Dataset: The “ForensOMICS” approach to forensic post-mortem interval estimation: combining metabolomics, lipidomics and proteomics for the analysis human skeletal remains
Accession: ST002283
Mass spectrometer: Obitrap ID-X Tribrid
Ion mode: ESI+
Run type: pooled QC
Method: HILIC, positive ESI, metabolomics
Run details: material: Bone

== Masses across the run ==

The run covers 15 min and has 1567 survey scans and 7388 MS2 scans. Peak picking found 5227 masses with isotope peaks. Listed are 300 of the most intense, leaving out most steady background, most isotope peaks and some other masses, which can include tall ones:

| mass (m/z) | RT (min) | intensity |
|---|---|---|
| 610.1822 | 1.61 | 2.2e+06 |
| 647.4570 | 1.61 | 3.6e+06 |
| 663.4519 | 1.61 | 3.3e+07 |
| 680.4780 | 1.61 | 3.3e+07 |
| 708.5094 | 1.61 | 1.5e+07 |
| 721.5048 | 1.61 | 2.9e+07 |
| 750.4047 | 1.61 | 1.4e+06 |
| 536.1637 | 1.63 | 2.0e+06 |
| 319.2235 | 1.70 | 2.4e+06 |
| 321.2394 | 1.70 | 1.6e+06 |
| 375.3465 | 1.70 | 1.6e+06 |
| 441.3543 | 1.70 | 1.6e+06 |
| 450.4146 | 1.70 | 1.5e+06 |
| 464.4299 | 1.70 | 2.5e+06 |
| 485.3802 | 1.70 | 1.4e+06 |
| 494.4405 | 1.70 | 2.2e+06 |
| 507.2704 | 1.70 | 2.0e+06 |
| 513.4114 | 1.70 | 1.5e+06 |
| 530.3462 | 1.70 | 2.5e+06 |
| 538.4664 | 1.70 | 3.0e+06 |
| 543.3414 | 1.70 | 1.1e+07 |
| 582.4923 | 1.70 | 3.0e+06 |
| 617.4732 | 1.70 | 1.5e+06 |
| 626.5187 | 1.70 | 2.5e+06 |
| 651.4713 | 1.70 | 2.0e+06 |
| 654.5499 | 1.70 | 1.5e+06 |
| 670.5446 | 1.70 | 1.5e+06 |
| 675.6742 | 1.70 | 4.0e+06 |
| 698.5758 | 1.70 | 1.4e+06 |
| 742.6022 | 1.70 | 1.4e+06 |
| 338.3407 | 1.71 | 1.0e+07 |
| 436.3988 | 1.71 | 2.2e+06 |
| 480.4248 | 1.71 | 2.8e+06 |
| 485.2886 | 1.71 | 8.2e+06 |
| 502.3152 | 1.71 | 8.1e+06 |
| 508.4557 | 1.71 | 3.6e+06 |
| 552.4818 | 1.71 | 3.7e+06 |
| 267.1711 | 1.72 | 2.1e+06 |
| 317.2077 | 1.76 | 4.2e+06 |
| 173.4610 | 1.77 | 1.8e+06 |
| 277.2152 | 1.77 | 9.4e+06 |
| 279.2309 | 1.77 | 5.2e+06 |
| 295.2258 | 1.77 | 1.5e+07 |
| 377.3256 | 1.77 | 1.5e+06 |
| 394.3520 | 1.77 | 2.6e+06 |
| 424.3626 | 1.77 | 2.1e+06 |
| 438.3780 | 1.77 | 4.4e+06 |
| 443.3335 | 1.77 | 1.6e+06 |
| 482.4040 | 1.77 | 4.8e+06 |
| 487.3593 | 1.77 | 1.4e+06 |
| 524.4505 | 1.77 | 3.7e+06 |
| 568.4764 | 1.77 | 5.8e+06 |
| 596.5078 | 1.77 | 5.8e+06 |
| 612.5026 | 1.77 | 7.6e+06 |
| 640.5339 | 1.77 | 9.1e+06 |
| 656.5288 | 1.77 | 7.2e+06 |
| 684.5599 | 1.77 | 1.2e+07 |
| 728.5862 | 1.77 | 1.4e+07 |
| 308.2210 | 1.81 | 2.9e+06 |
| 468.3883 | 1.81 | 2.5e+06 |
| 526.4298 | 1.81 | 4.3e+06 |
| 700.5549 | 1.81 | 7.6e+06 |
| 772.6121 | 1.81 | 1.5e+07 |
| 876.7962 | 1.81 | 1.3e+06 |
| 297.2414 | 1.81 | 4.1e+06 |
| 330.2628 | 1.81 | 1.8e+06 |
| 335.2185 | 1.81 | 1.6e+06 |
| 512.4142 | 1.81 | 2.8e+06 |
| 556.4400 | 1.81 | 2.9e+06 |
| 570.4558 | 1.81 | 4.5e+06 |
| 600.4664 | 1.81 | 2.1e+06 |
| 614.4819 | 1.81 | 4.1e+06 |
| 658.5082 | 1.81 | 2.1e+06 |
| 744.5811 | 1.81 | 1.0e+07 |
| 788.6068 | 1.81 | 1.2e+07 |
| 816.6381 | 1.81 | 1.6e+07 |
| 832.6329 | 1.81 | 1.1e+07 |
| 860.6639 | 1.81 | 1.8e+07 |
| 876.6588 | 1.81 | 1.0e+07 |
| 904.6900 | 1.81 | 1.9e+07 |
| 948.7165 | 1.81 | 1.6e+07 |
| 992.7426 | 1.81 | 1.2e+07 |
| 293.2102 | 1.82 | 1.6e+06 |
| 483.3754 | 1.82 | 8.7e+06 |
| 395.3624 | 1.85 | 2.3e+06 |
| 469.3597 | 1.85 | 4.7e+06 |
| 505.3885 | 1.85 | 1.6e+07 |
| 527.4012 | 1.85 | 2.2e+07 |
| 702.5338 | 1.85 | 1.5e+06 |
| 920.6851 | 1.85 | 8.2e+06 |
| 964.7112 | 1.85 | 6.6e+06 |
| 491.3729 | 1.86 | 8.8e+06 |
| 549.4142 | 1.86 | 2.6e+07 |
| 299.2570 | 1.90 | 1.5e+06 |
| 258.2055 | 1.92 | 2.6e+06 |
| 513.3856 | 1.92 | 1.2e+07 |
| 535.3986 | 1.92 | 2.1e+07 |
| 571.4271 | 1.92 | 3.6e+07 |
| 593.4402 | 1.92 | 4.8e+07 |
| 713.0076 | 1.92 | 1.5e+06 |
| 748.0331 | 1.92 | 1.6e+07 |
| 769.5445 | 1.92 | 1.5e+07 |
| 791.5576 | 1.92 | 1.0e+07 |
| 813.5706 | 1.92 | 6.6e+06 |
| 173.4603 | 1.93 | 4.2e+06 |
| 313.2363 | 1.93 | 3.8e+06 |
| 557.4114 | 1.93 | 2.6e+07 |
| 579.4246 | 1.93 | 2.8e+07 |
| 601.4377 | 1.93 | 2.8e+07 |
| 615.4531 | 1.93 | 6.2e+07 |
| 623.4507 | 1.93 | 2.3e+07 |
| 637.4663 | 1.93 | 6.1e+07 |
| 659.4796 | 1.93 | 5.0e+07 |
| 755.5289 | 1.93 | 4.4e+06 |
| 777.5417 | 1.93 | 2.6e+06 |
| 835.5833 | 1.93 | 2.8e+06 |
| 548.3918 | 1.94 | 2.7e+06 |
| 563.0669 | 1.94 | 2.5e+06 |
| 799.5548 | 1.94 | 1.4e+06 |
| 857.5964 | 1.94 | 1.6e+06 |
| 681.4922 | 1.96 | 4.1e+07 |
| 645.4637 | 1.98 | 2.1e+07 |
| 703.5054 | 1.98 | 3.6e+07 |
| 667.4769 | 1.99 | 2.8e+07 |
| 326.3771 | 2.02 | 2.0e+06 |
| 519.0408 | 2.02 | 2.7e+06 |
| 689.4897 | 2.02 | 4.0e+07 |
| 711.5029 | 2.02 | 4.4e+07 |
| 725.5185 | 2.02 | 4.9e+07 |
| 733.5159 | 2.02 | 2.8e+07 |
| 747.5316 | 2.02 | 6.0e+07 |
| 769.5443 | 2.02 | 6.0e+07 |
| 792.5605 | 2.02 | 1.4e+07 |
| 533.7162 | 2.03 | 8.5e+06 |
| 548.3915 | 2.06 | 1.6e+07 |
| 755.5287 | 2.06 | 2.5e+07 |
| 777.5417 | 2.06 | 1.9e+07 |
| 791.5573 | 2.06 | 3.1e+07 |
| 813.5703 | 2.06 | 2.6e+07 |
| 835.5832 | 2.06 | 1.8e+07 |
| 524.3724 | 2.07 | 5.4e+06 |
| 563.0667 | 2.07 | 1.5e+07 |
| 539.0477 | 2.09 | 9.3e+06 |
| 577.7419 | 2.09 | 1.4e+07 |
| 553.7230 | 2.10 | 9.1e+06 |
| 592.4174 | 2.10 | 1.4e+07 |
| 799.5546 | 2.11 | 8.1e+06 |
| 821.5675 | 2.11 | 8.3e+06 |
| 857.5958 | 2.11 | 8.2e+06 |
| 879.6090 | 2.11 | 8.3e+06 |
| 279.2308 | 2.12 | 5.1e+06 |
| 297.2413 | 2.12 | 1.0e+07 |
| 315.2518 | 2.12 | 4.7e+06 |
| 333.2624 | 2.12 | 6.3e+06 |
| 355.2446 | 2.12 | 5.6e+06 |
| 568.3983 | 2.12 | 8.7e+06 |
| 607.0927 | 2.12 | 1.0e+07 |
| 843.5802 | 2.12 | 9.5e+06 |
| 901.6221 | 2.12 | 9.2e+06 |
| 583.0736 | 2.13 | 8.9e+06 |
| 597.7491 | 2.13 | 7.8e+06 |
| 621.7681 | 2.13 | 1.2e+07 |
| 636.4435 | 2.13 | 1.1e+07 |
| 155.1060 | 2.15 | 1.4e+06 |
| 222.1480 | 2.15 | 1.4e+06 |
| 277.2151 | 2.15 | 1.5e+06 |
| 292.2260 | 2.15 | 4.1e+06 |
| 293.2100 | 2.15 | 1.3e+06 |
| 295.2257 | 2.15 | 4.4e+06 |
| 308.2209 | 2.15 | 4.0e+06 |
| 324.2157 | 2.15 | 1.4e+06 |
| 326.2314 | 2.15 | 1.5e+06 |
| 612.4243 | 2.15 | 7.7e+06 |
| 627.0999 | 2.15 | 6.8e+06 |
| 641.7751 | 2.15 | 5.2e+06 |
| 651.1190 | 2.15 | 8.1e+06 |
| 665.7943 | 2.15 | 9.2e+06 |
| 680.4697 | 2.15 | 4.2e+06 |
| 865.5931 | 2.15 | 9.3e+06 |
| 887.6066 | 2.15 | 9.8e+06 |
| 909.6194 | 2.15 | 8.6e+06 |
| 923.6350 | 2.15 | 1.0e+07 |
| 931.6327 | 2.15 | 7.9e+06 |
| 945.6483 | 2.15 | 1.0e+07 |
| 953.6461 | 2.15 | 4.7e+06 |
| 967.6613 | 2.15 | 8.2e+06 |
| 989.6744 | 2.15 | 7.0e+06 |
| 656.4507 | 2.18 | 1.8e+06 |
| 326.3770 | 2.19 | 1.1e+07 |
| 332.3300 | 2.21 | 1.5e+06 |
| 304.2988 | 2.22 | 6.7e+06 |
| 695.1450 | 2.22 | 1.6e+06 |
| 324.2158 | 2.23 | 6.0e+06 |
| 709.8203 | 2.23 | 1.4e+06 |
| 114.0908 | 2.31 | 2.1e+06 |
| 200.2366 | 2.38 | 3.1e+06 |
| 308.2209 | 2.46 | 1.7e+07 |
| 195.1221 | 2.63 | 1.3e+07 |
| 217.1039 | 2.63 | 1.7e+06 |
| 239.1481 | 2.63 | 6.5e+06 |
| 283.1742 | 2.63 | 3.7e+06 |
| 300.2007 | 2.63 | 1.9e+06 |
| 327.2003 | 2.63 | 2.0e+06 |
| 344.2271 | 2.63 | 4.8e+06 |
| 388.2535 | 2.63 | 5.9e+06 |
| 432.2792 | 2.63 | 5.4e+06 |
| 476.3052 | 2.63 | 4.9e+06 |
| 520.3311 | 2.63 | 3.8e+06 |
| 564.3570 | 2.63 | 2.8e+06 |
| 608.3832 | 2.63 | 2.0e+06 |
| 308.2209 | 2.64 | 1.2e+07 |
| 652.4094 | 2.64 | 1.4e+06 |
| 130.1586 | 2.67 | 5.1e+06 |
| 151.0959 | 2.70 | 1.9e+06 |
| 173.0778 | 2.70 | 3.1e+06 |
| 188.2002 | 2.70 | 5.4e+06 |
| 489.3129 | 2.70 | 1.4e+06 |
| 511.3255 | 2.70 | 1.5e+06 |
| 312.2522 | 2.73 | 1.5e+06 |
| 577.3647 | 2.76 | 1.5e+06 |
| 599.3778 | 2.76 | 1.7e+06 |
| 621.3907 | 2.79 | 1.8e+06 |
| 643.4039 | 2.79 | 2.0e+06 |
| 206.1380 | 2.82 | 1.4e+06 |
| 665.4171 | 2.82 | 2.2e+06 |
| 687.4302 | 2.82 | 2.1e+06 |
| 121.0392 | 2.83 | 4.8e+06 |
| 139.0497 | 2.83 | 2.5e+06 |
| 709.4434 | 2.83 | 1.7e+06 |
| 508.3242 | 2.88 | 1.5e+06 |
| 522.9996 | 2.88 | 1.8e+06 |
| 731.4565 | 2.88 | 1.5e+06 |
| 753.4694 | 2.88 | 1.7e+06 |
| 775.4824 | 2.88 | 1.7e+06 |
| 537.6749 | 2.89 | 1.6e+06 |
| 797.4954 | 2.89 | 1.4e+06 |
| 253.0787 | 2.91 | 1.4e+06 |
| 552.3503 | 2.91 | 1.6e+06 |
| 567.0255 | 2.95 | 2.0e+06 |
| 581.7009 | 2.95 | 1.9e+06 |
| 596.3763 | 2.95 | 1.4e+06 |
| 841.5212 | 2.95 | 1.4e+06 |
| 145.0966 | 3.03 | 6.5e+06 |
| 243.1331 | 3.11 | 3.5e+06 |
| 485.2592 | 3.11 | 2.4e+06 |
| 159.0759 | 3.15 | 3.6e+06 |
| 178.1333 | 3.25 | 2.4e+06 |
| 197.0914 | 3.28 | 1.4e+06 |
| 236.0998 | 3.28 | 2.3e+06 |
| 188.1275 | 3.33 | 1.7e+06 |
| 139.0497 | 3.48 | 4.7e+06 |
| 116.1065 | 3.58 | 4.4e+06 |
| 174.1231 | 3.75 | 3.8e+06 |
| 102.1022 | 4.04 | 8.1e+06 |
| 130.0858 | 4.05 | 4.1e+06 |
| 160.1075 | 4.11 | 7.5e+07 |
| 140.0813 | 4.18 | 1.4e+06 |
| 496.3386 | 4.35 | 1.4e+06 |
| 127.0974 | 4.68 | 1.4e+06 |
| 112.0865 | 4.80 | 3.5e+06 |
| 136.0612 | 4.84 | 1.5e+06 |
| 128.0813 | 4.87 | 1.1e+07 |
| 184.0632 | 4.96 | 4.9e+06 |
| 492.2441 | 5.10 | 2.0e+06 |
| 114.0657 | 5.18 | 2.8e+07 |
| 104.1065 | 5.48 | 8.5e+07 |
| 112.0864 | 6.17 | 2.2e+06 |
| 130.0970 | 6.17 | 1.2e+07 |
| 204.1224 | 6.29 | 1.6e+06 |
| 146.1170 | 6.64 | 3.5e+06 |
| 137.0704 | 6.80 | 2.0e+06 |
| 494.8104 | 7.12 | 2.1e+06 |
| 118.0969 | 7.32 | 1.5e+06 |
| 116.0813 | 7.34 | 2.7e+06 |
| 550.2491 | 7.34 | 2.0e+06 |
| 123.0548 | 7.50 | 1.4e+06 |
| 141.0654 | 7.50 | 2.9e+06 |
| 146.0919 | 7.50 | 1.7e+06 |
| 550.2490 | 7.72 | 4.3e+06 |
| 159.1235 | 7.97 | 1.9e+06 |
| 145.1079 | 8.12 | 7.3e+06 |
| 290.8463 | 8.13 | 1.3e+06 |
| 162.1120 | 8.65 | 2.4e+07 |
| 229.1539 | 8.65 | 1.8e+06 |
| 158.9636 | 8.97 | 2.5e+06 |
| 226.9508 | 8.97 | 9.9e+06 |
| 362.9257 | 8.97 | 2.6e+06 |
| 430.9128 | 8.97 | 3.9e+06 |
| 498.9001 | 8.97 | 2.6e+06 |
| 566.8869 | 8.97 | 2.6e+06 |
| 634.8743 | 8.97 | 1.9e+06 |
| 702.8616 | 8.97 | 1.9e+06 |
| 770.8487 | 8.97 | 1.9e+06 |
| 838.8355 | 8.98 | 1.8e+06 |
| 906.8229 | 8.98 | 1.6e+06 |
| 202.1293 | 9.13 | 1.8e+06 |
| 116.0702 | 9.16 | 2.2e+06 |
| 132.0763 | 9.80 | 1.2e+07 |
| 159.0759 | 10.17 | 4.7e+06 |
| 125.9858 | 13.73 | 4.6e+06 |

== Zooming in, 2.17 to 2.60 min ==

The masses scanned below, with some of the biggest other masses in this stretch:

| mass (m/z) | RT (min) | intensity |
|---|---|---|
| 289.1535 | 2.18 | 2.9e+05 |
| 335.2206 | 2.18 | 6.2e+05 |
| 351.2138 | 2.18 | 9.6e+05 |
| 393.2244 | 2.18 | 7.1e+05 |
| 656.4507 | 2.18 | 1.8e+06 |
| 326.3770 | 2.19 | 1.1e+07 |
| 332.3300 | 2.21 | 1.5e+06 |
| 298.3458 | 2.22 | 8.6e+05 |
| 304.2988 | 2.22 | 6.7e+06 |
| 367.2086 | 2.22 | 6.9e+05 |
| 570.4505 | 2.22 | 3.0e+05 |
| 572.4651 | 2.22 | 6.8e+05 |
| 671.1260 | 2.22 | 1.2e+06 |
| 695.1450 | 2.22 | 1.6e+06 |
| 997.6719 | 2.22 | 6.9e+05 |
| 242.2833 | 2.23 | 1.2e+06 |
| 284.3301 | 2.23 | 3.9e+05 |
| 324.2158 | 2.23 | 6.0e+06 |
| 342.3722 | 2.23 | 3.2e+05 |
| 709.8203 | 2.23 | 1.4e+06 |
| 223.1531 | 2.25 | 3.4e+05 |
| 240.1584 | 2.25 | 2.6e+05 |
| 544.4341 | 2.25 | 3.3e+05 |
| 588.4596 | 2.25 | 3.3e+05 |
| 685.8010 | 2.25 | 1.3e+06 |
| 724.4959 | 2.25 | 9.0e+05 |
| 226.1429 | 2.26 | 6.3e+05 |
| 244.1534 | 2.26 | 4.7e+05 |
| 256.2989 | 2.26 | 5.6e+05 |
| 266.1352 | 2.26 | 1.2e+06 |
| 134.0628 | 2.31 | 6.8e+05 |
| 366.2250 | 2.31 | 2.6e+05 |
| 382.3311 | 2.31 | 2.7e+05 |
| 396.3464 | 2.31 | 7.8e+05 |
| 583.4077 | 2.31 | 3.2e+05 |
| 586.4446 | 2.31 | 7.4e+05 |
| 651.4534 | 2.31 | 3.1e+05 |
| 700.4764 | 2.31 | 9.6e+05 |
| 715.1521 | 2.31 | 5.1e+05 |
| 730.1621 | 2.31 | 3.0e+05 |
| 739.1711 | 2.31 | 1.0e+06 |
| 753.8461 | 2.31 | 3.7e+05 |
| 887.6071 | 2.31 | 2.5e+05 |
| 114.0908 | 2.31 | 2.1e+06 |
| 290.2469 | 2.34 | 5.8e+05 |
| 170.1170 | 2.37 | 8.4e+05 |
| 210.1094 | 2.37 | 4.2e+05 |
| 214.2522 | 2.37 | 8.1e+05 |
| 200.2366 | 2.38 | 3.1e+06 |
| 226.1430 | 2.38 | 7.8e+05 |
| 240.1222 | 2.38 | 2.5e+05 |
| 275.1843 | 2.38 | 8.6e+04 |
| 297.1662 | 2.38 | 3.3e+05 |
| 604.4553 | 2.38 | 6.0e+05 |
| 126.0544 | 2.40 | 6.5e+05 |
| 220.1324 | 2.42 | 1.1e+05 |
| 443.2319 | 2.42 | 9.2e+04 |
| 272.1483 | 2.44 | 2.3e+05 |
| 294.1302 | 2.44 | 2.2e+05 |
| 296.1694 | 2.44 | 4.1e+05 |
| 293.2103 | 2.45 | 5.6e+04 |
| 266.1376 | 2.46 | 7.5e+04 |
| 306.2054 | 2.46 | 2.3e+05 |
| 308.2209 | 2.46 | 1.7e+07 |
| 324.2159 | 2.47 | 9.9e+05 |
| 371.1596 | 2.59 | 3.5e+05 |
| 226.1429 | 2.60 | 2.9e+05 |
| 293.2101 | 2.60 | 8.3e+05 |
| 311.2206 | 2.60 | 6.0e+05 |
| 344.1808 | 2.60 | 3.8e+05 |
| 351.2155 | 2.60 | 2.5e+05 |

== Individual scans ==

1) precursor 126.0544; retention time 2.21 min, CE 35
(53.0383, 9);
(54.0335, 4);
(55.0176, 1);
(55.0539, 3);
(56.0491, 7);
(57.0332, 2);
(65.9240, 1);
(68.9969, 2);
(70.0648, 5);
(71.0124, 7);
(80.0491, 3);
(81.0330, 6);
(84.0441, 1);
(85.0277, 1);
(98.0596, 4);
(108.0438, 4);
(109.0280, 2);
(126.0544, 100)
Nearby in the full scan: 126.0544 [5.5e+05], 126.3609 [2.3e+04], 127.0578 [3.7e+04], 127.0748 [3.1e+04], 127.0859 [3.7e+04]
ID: Likely formula C6H7NO2 ([M+H]+, ion C6H8NO2+).
Structure candidates for C6H7NO2 [M+H]+, most likely first:
- 0.06 2-methyl-4H-1,4-oxazepin-5-one, CC1=CNC(=O)C=CO1
- 0.04 Cc1occc(=O)c1N (in silico)
- 0.03 Cc1c(N)occc1=O (in silico)
- 0.87 other
Assigned peaks:
- 53.0383: C4H5+ loss of C2H3NO2
- 54.0335: C3H4N+ loss of C3H4O2
- 55.0176: C3H3O+ loss of C3H5NO
- 55.0539: C4H7+ loss of C2HNO2
- 56.0491: C3H6N+ loss of C3H2O2
- 57.0332: C3H5O+ loss of C3H3NO
- 68.9969: C3HO2+ loss of C3H7N
- 70.0648: C4H8N+ loss of C2O2
- 71.0124: C3H3O2+ loss of C3H5N
- 80.0491: C5H6N+ loss of CH2O2
- 81.0330: C5H5O+ loss of CH3NO
- 84.0441: C4H6NO+ loss of C2H2O
- 85.0277: C4H5O2+ loss of C2H3N
- 98.0596: C5H8NO+ loss of CO
- 108.0438: C6H6NO+ loss of H2O
- 109.0280: C6H5O2+ loss of NH3
- 126.0544: precursor

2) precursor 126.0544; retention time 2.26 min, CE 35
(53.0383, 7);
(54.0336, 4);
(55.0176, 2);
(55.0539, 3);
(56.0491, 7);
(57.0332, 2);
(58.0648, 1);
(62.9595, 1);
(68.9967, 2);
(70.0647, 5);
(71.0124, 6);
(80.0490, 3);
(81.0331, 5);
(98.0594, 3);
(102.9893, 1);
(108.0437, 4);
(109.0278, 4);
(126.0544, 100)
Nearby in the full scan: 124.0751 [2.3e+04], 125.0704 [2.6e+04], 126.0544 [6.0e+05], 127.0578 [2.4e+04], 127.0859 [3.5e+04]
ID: Likely formula C6H7NO2 ([M+H]+, ion C6H8NO2+).
Structure candidates for C6H7NO2 [M+H]+, most likely first:
- 0.06 2-methyl-4H-1,4-oxazepin-5-one, CC1=CNC(=O)C=CO1
- 0.04 Cc1occc(=O)c1N (in silico)
- 0.03 Cc1c(N)occc1=O (in silico)
- 0.87 other
Assigned peaks:
- 53.0383: C4H5+ loss of C2H3NO2
- 54.0336: C3H4N+ loss of C3H4O2
- 55.0176: C3H3O+ loss of C3H5NO
- 55.0539: C4H7+ loss of C2HNO2
- 56.0491: C3H6N+ loss of C3H2O2
- 57.0332: C3H5O+ loss of C3H3NO
- 68.9967: C3HO2+ loss of C3H7N
- 70.0647: C4H8N+ loss of C2O2
- 71.0124: C3H3O2+ loss of C3H5N
- 80.0490: C5H6N+ loss of CH2O2
- 81.0331: C5H5O+ loss of CH3NO
- 98.0594: C5H8NO+ loss of CO
- 108.0437: C6H6NO+ loss of H2O
- 109.0278: C6H5O2+ loss of NH3
- 126.0544: precursor

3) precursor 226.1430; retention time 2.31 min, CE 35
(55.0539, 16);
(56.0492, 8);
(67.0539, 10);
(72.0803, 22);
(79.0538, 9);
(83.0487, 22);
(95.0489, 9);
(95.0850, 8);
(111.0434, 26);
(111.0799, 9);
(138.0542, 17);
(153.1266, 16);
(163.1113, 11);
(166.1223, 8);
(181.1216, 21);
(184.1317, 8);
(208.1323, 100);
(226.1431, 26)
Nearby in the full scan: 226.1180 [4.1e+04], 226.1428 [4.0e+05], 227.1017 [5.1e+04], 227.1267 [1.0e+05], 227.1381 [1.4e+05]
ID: Ion formula C12H20NO3+; adduct and structure open.
Assigned peaks:
- 55.0539: C4H7+
- 56.0492: C3H6N+
- 67.0539: C5H7+
- 72.0803: C4H10N+
- 79.0538: C6H7+
- 83.0487: C5H7O+
- 95.0489: C6H7O+
- 95.0850: C7H11+
- 111.0434: C6H7O2+
- 111.0799: C7H11O+
- 138.0542: C7H8NO2+ loss of C5H12O
- 153.1266: C10H17O+ loss of C2H3NO2
- 163.1113: C11H15O+ loss of CH5NO2
- 166.1223: C10H16NO+ loss of C2H4O2
- 181.1216: C11H17O2+ loss of CH3NO
- 184.1317: C10H18NO2+ loss of C2H2O
- 208.1323: C12H18NO2+ loss of H2O
- 226.1431: precursor

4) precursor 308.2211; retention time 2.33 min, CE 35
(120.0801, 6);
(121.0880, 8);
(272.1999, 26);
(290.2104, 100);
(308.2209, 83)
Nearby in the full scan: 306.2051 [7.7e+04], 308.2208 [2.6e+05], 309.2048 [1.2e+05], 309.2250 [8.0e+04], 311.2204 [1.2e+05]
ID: Likely formula C18H29NO3 ([M+H]+, ion C18H30NO3+).
Assigned peaks:
- 120.0801: C8H10N+
- 272.1999: C18H26NO+ loss of 2 H2O
- 290.2104: C18H28NO2+ loss of H2O
- 308.2209: precursor

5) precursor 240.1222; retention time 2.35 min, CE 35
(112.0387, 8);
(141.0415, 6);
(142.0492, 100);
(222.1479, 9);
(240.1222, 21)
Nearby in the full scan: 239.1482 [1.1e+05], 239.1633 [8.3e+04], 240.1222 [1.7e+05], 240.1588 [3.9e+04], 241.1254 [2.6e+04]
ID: Dihydroisoflavipucine, C12H17NO4, [M+H]+, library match (level 2). SMILES c1(C)cc2c(c(=O)[nH]1)OC(C(O)CC(C)C)O2.
Assigned peaks:
- 112.0387: C5H6NO2+
- 142.0492: C6H8NO3+ loss of C6H10O
- 240.1222: precursor

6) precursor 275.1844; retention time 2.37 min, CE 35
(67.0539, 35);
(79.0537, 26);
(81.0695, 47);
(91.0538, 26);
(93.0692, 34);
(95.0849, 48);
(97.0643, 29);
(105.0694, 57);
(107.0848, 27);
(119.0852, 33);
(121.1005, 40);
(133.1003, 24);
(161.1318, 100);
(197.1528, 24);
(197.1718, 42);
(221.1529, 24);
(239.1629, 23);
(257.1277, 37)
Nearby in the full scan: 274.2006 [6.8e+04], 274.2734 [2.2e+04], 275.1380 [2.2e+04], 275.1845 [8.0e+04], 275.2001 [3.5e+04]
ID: Likely formula C14H26O5 ([M+H]+, ion C14H27O5+).
Assigned peaks:
- 67.0539: C5H7+
- 79.0537: C6H7+
- 81.0695: C6H9+
- 91.0538: C7H7+
- 93.0692: C7H9+
- 95.0849: C7H11+
- 97.0643: C6H9O+
- 105.0694: C8H9+
- 107.0848: C8H11+
- 119.0852: C9H11+
- 121.1005: C9H13+
- 133.1003: C10H13+
- 161.1318: C12H17+
- 197.1528: C12H21O2+ loss of C2H6O3
- 221.1529: C14H21O2+ loss of 3 H2O
- 239.1629: C14H23O3+ loss of 2 H2O

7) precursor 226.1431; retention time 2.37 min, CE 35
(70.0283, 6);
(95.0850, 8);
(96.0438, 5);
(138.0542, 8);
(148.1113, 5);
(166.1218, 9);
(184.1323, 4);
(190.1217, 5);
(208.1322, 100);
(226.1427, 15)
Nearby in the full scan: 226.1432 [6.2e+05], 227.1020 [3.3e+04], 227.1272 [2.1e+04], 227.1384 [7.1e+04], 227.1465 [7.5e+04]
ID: Likely formula C12H19NO3 ([M+H]+, ion C12H20NO3+).
Assigned peaks:
- 70.0283: C3H4NO+
- 95.0850: C7H11+
- 96.0438: C5H6NO+
- 138.0542: C7H8NO2+ loss of C5H12O
- 148.1113: C10H14N+ loss of C2H6O3
- 166.1218: C10H16NO+ loss of C2H4O2
- 184.1323: C10H18NO2+ loss of C2H2O
- 190.1217: C12H16NO+ loss of 2 H2O
- 208.1322: C12H18NO2+ loss of H2O
- 226.1427: precursor

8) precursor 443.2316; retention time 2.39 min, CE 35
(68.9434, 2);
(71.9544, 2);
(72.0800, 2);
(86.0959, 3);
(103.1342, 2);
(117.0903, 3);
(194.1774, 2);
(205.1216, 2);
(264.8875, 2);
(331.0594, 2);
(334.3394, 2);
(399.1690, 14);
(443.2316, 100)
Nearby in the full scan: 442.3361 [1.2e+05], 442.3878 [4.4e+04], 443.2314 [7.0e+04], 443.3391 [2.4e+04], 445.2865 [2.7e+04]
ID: Ion formula C28H31N2O3+; adduct and structure open.
Assigned peaks:
- 72.0800: C4H10N+
- 86.0959: C5H12N+
- 117.0903: C6H13O2+
- 205.1216: C13H17O2+
- 399.1690: C25H23N2O3+ loss of C3H8
- 443.2316: precursor

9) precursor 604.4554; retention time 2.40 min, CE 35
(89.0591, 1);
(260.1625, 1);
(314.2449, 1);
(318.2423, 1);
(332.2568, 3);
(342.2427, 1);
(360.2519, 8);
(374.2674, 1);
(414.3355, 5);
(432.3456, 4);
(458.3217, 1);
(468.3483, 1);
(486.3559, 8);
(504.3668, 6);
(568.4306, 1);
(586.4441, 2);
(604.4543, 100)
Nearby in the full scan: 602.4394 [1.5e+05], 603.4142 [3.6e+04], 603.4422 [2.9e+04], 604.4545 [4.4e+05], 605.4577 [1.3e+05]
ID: Ion formula probably C36H62NO6+. This ion alone may not settle the call.
Assigned peaks:
- 260.1625: C16H22NO2+
- 332.2568: C21H34NO2+
- 360.2519: C22H34NO3+
- 374.2674: C23H36NO3+
- 414.3355: C27H44NO2+
- 432.3456: C27H46NO3+
- 486.3559: C30H48NO4+
- 504.3668: C30H50NO5+
- 586.4441: C36H60NO5+ loss of H2O
- 604.4543: precursor

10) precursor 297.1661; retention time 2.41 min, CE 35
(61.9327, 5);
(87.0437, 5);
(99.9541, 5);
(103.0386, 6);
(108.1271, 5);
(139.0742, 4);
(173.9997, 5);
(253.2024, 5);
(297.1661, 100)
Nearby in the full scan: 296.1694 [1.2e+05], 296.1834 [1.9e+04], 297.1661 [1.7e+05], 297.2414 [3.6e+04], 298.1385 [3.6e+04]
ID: Appears at about the same time as scan 6, and together they fit one molecule, C14H26O5, as [M+H]+ there and [M+Na]+ here. The ion is then C14H26NaO5+.

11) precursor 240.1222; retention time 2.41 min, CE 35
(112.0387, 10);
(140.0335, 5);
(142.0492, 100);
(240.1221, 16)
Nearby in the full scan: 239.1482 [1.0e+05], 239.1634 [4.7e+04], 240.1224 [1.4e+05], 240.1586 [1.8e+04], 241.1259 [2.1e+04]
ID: Tentatively Dihydroisoflavipucine, Cc1cc2c(c(=O)[nH]1)OC(C(O)CC(C)C)O2 (C12H17NO4, [M+H]+).
Structure candidates for C12H17NO4 [M+H]+, most likely first:
- 0.63 Dihydroisoflavipucine, Cc1cc2c(c(=O)[nH]1)OC(C(O)CC(C)C)O2
- 0.37 other
Assigned peaks:
- 112.0387: C5H6NO2+
- 140.0335: C6H6NO3+
- 142.0492: C6H8NO3+ loss of C6H10O
- 240.1221: precursor

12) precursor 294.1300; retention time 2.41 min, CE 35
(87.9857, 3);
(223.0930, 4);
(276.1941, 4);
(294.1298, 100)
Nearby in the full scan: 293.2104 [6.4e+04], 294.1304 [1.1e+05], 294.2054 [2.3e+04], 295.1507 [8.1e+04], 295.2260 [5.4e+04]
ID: Ion formula probably C13H21NNaO5+. A better scan would help confirm this.

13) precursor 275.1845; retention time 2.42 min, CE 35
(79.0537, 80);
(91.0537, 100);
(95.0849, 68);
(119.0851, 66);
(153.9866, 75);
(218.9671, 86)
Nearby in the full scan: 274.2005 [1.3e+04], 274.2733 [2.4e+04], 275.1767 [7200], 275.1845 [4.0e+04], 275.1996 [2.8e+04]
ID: Ion formula probably C14H27O5+.
Structure candidates for C14H26O5 [M+H]+, most likely first:
- 0.17 OOCC1(OOCC2(O)CCCCC2)CCCCC1
- 0.83 other
Assigned peaks:
- 79.0537: C6H7+
- 91.0537: C7H7+
- 95.0849: C7H11+
- 119.0851: C9H11+

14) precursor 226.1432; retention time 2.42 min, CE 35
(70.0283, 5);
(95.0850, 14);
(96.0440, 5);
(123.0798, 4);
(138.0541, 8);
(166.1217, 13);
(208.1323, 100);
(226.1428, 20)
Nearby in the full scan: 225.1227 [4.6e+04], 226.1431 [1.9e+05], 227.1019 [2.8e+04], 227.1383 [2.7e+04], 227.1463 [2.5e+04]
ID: Likely formula C12H19NO3 ([M+H]+, ion C12H20NO3+).
Assigned peaks:
- 70.0283: C3H4NO+
- 95.0850: C7H11+
- 96.0440: C5H6NO+
- 123.0798: C8H11O+
- 138.0541: C7H8NO2+ loss of C5H12O
- 166.1217: C10H16NO+ loss of C2H4O2
- 208.1323: C12H18NO2+ loss of H2O
- 226.1428: precursor

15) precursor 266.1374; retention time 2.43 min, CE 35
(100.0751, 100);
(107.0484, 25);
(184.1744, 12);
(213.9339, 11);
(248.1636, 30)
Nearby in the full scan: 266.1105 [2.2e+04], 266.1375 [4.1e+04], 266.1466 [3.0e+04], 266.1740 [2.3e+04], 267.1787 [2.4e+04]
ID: Ion formula probably C14H20NO4+. The spectrum may be mixed.
Assigned peaks:
- 100.0751: C5H10NO+
- 107.0484: C7H7O+

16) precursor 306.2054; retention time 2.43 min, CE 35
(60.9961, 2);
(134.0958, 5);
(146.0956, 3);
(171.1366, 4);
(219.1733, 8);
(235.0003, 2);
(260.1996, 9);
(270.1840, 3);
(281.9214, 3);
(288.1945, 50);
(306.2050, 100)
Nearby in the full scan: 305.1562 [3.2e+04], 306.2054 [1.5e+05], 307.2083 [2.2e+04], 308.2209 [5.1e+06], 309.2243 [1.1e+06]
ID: Ion formula C18H28NO3+; adduct and structure open.
Assigned peaks:
- 134.0958: C9H12N+
- 146.0956: C10H12N+
- 171.1366: C10H19O2+
- 219.1733: C15H23O+ loss of C3H5NO2
- 260.1996: C17H26NO+ loss of CH2O2
- 270.1840: C18H24NO+ loss of 2 H2O
- 288.1945: C18H26NO2+ loss of H2O
- 306.2050: precursor

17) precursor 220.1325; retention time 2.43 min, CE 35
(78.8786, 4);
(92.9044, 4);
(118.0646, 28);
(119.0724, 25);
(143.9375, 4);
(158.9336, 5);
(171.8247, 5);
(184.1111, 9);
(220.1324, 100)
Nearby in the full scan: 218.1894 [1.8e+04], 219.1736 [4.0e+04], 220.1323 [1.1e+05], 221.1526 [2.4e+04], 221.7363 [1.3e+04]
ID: Likely formula C13H17NO2 ([M+H]+, ion C13H18NO2+).
Assigned peaks:
- 118.0646: C8H8N+
- 119.0724: C8H9N+•
- 184.1111: C13H14N+ loss of 2 H2O
- 220.1324: precursor

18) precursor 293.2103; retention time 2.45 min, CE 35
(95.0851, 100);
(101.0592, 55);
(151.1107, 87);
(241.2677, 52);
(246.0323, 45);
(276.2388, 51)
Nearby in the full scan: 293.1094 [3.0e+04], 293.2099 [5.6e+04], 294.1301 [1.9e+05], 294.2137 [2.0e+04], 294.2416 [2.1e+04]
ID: Ion formula probably C18H29O3+.
Assigned peaks:
- 95.0851: C7H11+
- 101.0592: C5H9O2+
- 151.1107: C10H15O+

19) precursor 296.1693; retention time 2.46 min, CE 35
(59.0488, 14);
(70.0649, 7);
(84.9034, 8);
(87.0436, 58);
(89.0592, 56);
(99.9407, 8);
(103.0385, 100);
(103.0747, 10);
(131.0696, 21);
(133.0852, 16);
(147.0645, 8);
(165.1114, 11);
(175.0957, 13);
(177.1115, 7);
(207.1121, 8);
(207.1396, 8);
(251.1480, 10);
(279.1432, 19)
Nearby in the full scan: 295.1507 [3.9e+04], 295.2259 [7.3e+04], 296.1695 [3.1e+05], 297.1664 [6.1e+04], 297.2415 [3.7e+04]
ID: Ion formula C12H26NO7+; adduct and structure open.
Assigned peaks:
- 59.0488: C3H7O+
- 87.0436: C4H7O2+
- 89.0592: C4H9O2+
- 103.0385: C4H7O3+
- 103.0747: C5H11O2+
- 131.0696: C6H11O3+
- 133.0852: C6H13O3+
- 147.0645: C6H11O4+
- 165.1114: C7H17O4+
- 175.0957: C8H15O4+
- 177.1115: C8H17O4+
- 251.1480: C11H23O6+ loss of CH3NO
- 279.1432: C12H23O7+ loss of NH3

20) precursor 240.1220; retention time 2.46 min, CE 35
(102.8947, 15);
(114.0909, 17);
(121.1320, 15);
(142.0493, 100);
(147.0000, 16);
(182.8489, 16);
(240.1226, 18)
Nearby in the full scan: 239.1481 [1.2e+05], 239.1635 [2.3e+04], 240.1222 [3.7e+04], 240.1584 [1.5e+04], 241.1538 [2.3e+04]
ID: Ion formula probably C12H18NO4+.
Structure candidates for C12H17NO4 [M+H]+, most likely first:
- 0.49 Dihydroisoflavipucine, Cc1cc2c(c(=O)[nH]1)OC(C(O)CC(C)C)O2
- 0.51 other
Assigned peaks:
- 114.0909: C6H12NO+
- 142.0493: C6H8NO3+ loss of C6H10O
- 240.1226: precursor

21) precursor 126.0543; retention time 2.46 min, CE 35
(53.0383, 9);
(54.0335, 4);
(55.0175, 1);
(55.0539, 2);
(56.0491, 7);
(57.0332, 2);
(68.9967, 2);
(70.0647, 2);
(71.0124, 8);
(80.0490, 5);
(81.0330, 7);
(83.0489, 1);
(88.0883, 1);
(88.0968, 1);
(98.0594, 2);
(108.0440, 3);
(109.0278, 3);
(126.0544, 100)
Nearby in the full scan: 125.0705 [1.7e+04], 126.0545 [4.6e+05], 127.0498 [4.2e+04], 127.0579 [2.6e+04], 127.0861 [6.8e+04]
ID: Likely formula C6H7NO2 ([M+H]+, ion C6H8NO2+).
Structure candidates for C6H7NO2 [M+H]+, most likely first:
- 0.06 2-methyl-4H-1,4-oxazepin-5-one, CC1=CNC(=O)C=CO1
- 0.04 Cc1occc(=O)c1N (in silico)
- 0.03 Cc1c(N)occc1=O (in silico)
- 0.87 other
Assigned peaks:
- 53.0383: C4H5+ loss of C2H3NO2
- 54.0335: C3H4N+ loss of C3H4O2
- 55.0175: C3H3O+ loss of C3H5NO
- 55.0539: C4H7+ loss of C2HNO2
- 56.0491: C3H6N+ loss of C3H2O2
- 57.0332: C3H5O+ loss of C3H3NO
- 68.9967: C3HO2+ loss of C3H7N
- 70.0647: C4H8N+ loss of C2O2
- 71.0124: C3H3O2+ loss of C3H5N
- 80.0490: C5H6N+ loss of CH2O2
- 81.0330: C5H5O+ loss of CH3NO
- 83.0489: C5H7O+ loss of HNCO
- 98.0594: C5H8NO+ loss of CO
- 108.0440: C6H6NO+ loss of H2O
- 109.0278: C6H5O2+ loss of NH3
- 126.0544: precursor

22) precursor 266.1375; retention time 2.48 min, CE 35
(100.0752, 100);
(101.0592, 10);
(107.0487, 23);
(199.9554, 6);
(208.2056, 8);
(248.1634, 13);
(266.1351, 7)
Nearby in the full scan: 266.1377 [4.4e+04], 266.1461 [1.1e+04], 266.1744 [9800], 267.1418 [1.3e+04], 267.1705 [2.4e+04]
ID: Ion formula C14H20NO4+; adduct and structure open.
Assigned peaks:
- 100.0752: C5H10NO+
- 101.0592: C5H9O2+
- 107.0487: C7H7O+
- 266.1351: precursor

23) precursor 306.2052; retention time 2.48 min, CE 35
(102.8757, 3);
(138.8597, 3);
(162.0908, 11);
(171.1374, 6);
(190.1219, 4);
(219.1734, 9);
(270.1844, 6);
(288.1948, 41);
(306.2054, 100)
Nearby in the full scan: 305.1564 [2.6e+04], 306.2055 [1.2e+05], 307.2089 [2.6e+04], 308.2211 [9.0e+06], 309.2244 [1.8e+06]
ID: Ion formula C18H28NO3+; adduct and structure open.
Assigned peaks:
- 162.0908: C10H12NO+
- 171.1374: C10H19O2+
- 190.1219: C12H16NO+
- 219.1734: C15H23O+ loss of C3H5NO2
- 270.1844: C18H24NO+ loss of 2 H2O
- 288.1948: C18H26NO2+ loss of H2O
- 306.2054: precursor

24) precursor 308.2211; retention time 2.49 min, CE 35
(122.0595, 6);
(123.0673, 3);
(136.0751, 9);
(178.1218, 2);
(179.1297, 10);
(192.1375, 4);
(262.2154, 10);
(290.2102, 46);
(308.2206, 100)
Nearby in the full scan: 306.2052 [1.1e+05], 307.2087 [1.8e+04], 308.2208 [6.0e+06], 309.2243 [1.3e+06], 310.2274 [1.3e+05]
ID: Likely formula C18H29NO3 ([M+H]+, ion C18H30NO3+).
Assigned peaks:
- 122.0595: C7H8NO+
- 136.0751: C8H10NO+
- 178.1218: C11H16NO+
- 179.1297: C11H17NO+•
- 192.1375: C12H18NO+
- 262.2154: C17H28NO+ loss of CH2O2
- 290.2102: C18H28NO2+ loss of H2O
- 308.2206: precursor

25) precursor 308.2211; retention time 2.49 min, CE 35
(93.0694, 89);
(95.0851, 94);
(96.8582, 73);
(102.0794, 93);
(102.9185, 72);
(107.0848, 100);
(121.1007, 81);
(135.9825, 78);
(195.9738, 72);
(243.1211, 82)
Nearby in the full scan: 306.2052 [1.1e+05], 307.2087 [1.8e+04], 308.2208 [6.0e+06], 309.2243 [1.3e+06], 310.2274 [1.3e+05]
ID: Ion formula C18H30NO3+; adduct and structure open. Some main peaks are unassigned, so the spectrum may be mixed.

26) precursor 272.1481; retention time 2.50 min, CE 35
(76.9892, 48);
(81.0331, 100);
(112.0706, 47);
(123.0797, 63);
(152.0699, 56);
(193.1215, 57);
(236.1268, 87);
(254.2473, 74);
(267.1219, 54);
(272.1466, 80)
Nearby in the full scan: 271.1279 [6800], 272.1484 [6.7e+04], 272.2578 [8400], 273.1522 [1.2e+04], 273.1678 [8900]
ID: Likely formula C13H21NO5 ([M+H]+, ion C13H22NO5+). A better scan would help confirm this.
Assigned peaks:
- 81.0331: C5H5O+
- 123.0797: C8H11O+
- 152.0699: C8H10NO2+
- 193.1215: C12H17O2+ loss of CH5NO3
- 236.1268: C13H18NO3+ loss of 2 H2O
- 272.1466: precursor

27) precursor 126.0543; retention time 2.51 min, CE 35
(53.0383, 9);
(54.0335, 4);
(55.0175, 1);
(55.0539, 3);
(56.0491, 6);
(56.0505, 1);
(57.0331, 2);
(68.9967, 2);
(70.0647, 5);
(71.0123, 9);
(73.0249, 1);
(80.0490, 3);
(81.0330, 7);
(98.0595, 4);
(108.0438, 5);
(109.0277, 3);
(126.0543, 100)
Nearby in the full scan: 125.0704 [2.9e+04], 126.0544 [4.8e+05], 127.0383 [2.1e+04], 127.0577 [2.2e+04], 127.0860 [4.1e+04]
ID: Ion formula C6H8NO2+; adduct and structure open.
Assigned peaks:
- 53.0383: C4H5+ loss of C2H3NO2
- 54.0335: C3H4N+ loss of C3H4O2
- 55.0175: C3H3O+ loss of C3H5NO
- 55.0539: C4H7+ loss of C2HNO2
- 56.0491: C3H6N+ loss of C3H2O2
- 57.0331: C3H5O+ loss of C3H3NO
- 68.9967: C3HO2+ loss of C3H7N
- 70.0647: C4H8N+ loss of C2O2
- 71.0123: C3H3O2+ loss of C3H5N
- 80.0490: C5H6N+ loss of CH2O2
- 81.0330: C5H5O+ loss of CH3NO
- 98.0595: C5H8NO+ loss of CO
- 108.0438: C6H6NO+ loss of H2O
- 109.0277: C6H5O2+ loss of NH3
- 126.0543: precursor

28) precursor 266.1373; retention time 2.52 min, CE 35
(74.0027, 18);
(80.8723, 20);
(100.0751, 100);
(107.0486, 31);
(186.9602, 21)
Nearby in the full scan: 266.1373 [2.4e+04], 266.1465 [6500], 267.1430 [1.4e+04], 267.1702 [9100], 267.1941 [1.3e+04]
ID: No annotation.

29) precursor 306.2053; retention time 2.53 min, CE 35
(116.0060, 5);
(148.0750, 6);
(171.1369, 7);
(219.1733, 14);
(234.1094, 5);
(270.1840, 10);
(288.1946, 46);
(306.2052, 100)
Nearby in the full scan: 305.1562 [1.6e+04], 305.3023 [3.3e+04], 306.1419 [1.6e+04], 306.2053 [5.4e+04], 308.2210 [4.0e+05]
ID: Ion formula C18H28NO3+; adduct and structure open.
Assigned peaks:
- 148.0750: C9H10NO+
- 171.1369: C10H19O2+
- 219.1733: C15H23O+ loss of C3H5NO2
- 270.1840: C18H24NO+ loss of 2 H2O
- 288.1946: C18H26NO2+ loss of H2O
- 306.2052: precursor

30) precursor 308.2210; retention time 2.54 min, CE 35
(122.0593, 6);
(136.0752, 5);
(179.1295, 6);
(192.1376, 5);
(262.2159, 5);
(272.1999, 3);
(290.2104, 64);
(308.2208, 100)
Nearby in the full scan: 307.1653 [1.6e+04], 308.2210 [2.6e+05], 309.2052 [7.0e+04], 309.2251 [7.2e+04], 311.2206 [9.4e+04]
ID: Likely formula C18H29NO3 ([M+H]+, ion C18H30NO3+).
Assigned peaks:
- 122.0593: C7H8NO+
- 136.0752: C8H10NO+
- 179.1295: C11H17NO+•
- 192.1376: C12H18NO+
- 262.2159: C17H28NO+ loss of CH2O2
- 272.1999: C18H26NO+ loss of 2 H2O
- 290.2104: C18H28NO2+ loss of H2O
- 308.2208: precursor

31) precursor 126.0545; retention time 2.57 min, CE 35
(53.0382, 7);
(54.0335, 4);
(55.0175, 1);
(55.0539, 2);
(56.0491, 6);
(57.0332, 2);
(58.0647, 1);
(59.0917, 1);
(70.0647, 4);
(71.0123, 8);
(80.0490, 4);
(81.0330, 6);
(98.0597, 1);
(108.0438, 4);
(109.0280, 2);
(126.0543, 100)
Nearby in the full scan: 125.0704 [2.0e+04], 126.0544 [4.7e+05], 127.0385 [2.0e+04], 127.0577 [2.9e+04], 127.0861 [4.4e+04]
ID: Ion formula C6H8NO2+; adduct and structure open.
Assigned peaks:
- 53.0382: C4H5+ loss of C2H3NO2
- 54.0335: C3H4N+ loss of C3H4O2
- 55.0175: C3H3O+ loss of C3H5NO
- 55.0539: C4H7+ loss of C2HNO2
- 56.0491: C3H6N+ loss of C3H2O2
- 57.0332: C3H5O+ loss of C3H3NO
- 70.0647: C4H8N+ loss of C2O2
- 71.0123: C3H3O2+ loss of C3H5N
- 80.0490: C5H6N+ loss of CH2O2
- 81.0330: C5H5O+ loss of CH3NO
- 98.0597: C5H8NO+ loss of CO
- 108.0438: C6H6NO+ loss of H2O
- 109.0280: C6H5O2+ loss of NH3
- 126.0543: precursor

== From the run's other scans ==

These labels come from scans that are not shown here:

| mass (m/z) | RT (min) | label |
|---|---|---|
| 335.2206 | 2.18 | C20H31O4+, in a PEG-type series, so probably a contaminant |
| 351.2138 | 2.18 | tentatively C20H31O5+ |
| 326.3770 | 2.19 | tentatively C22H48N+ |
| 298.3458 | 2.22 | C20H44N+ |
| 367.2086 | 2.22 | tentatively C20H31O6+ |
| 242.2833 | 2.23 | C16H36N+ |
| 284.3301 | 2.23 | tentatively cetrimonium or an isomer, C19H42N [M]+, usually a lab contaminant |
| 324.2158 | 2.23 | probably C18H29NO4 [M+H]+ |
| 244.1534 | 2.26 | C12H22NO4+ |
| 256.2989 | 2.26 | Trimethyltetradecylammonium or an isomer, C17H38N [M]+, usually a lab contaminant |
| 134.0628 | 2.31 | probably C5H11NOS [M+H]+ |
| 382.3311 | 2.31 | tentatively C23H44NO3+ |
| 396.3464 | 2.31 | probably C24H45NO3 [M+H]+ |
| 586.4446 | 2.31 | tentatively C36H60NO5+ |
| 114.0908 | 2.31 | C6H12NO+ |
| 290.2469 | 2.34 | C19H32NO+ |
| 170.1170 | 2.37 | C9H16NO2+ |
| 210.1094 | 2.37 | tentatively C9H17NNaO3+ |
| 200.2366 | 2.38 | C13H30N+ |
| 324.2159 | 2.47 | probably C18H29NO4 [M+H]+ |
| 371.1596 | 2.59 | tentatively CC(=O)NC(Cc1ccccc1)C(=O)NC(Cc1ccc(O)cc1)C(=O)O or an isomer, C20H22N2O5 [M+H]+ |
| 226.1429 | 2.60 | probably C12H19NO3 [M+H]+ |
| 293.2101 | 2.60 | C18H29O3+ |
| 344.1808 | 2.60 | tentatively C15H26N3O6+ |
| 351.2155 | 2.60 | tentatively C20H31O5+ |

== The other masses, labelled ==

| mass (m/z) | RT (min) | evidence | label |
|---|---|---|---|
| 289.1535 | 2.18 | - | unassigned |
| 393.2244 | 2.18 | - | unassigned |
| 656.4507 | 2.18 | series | likely a PEG-type polymer or detergent, one of a series 44.026 Da apart in neutral mass |
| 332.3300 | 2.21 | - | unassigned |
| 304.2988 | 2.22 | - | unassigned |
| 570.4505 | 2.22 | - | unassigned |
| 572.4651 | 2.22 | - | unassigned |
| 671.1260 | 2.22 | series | likely a PEG-type polymer or detergent, one of a series 44.026 Da apart in neutral mass |
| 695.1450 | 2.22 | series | likely a PEG-type polymer or detergent, one of a series 44.026 Da apart in neutral mass |
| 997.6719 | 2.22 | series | likely a PEG-type polymer or detergent, one of a series 44.026 Da apart in neutral mass |
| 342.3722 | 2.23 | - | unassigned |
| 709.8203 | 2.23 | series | likely a PEG-type polymer or detergent, one of a series 44.026 Da apart in neutral mass |
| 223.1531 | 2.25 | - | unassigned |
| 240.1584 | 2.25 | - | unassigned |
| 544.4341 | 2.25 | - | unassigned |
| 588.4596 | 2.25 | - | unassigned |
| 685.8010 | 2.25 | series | likely a PEG-type polymer or detergent, one of a series 44.026 Da apart in neutral mass |
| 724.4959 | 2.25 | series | likely a PEG-type polymer or detergent, one of a series 44.026 Da apart in neutral mass |
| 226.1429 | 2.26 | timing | probably [M+H-H2O]+ of the molecule that gives 244.1534 (C12H21NO4) |
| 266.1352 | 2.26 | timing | probably [M+Na]+ of the molecule that gives 244.1534 (C12H21NO4) |
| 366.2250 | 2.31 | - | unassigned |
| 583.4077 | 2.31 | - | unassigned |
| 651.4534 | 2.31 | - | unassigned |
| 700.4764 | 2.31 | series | likely a PEG-type polymer or detergent, one of a series 44.026 Da apart in neutral mass |
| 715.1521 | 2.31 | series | likely a PEG-type polymer or detergent, one of a series 44.026 Da apart in neutral mass |
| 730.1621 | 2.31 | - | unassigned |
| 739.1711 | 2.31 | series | likely a PEG-type polymer or detergent, one of a series 44.026 Da apart in neutral mass |
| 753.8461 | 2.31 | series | likely a PEG-type polymer or detergent, one of a series 44.026 Da apart in neutral mass |
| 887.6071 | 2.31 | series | likely a PEG-type polymer or detergent, one of a series 44.026 Da apart in neutral mass |
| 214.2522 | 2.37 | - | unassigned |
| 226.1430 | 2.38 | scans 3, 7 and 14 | probably C12H19NO3 [M+H]+ |
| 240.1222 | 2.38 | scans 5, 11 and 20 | putatively Dihydroisoflavipucine, C12H17NO4 [M+H]+ |
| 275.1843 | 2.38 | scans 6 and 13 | probably C14H26O5 [M+H]+ |
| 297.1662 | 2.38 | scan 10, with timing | probably [M+Na]+ of the molecule that gives 275.1843 (C14H26O5) |
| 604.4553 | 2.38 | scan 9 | tentatively C36H62NO6+ |
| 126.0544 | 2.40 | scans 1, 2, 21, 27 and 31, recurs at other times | probably C6H7NO2 [M+H]+ (perhaps background, or a peak's tail) |
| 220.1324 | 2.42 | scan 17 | probably C13H17NO2 [M+H]+ |
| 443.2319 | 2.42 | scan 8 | C28H31N2O3+ |
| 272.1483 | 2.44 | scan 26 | probably C13H21NO5 [M+H]+ |
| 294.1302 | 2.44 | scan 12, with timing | probably [M+Na]+ of the molecule that gives 272.1483 (C13H21NO5) |
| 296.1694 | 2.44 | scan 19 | C12H26NO7+ |
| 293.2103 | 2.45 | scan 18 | tentatively C18H29O3+ |
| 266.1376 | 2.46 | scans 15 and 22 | tentatively C14H20NO4+ (the spectrum may be mixed) |
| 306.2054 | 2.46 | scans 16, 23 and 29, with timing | probably [M+H-H2O]+ of the molecule that gives 324.2159 (C18H29NO4) |
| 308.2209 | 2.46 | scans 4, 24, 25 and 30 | probably C18H29NO3 [M+H]+ |
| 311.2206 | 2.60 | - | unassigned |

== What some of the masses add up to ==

- At 2.26 min, 3 masses probably come from one molecule, C12H21NO4: 244.1534 [M+H]+, 266.1352 [M+Na]+ and 226.1429 [M+H-H2O]+.
- At 2.38 min, 2 masses probably come from one molecule, C14H26O5: 275.1843 [M+H]+ and 297.1662 [M+Na]+.
- At 2.44 min, 2 masses probably come from one molecule, C13H21NO5: 272.1483 [M+H]+ and 294.1302 [M+Na]+.
- At 2.47 min, 2 masses probably come from one molecule, C18H29NO4: 324.2159 [M+H]+ and 306.2054 [M+H-H2O]+.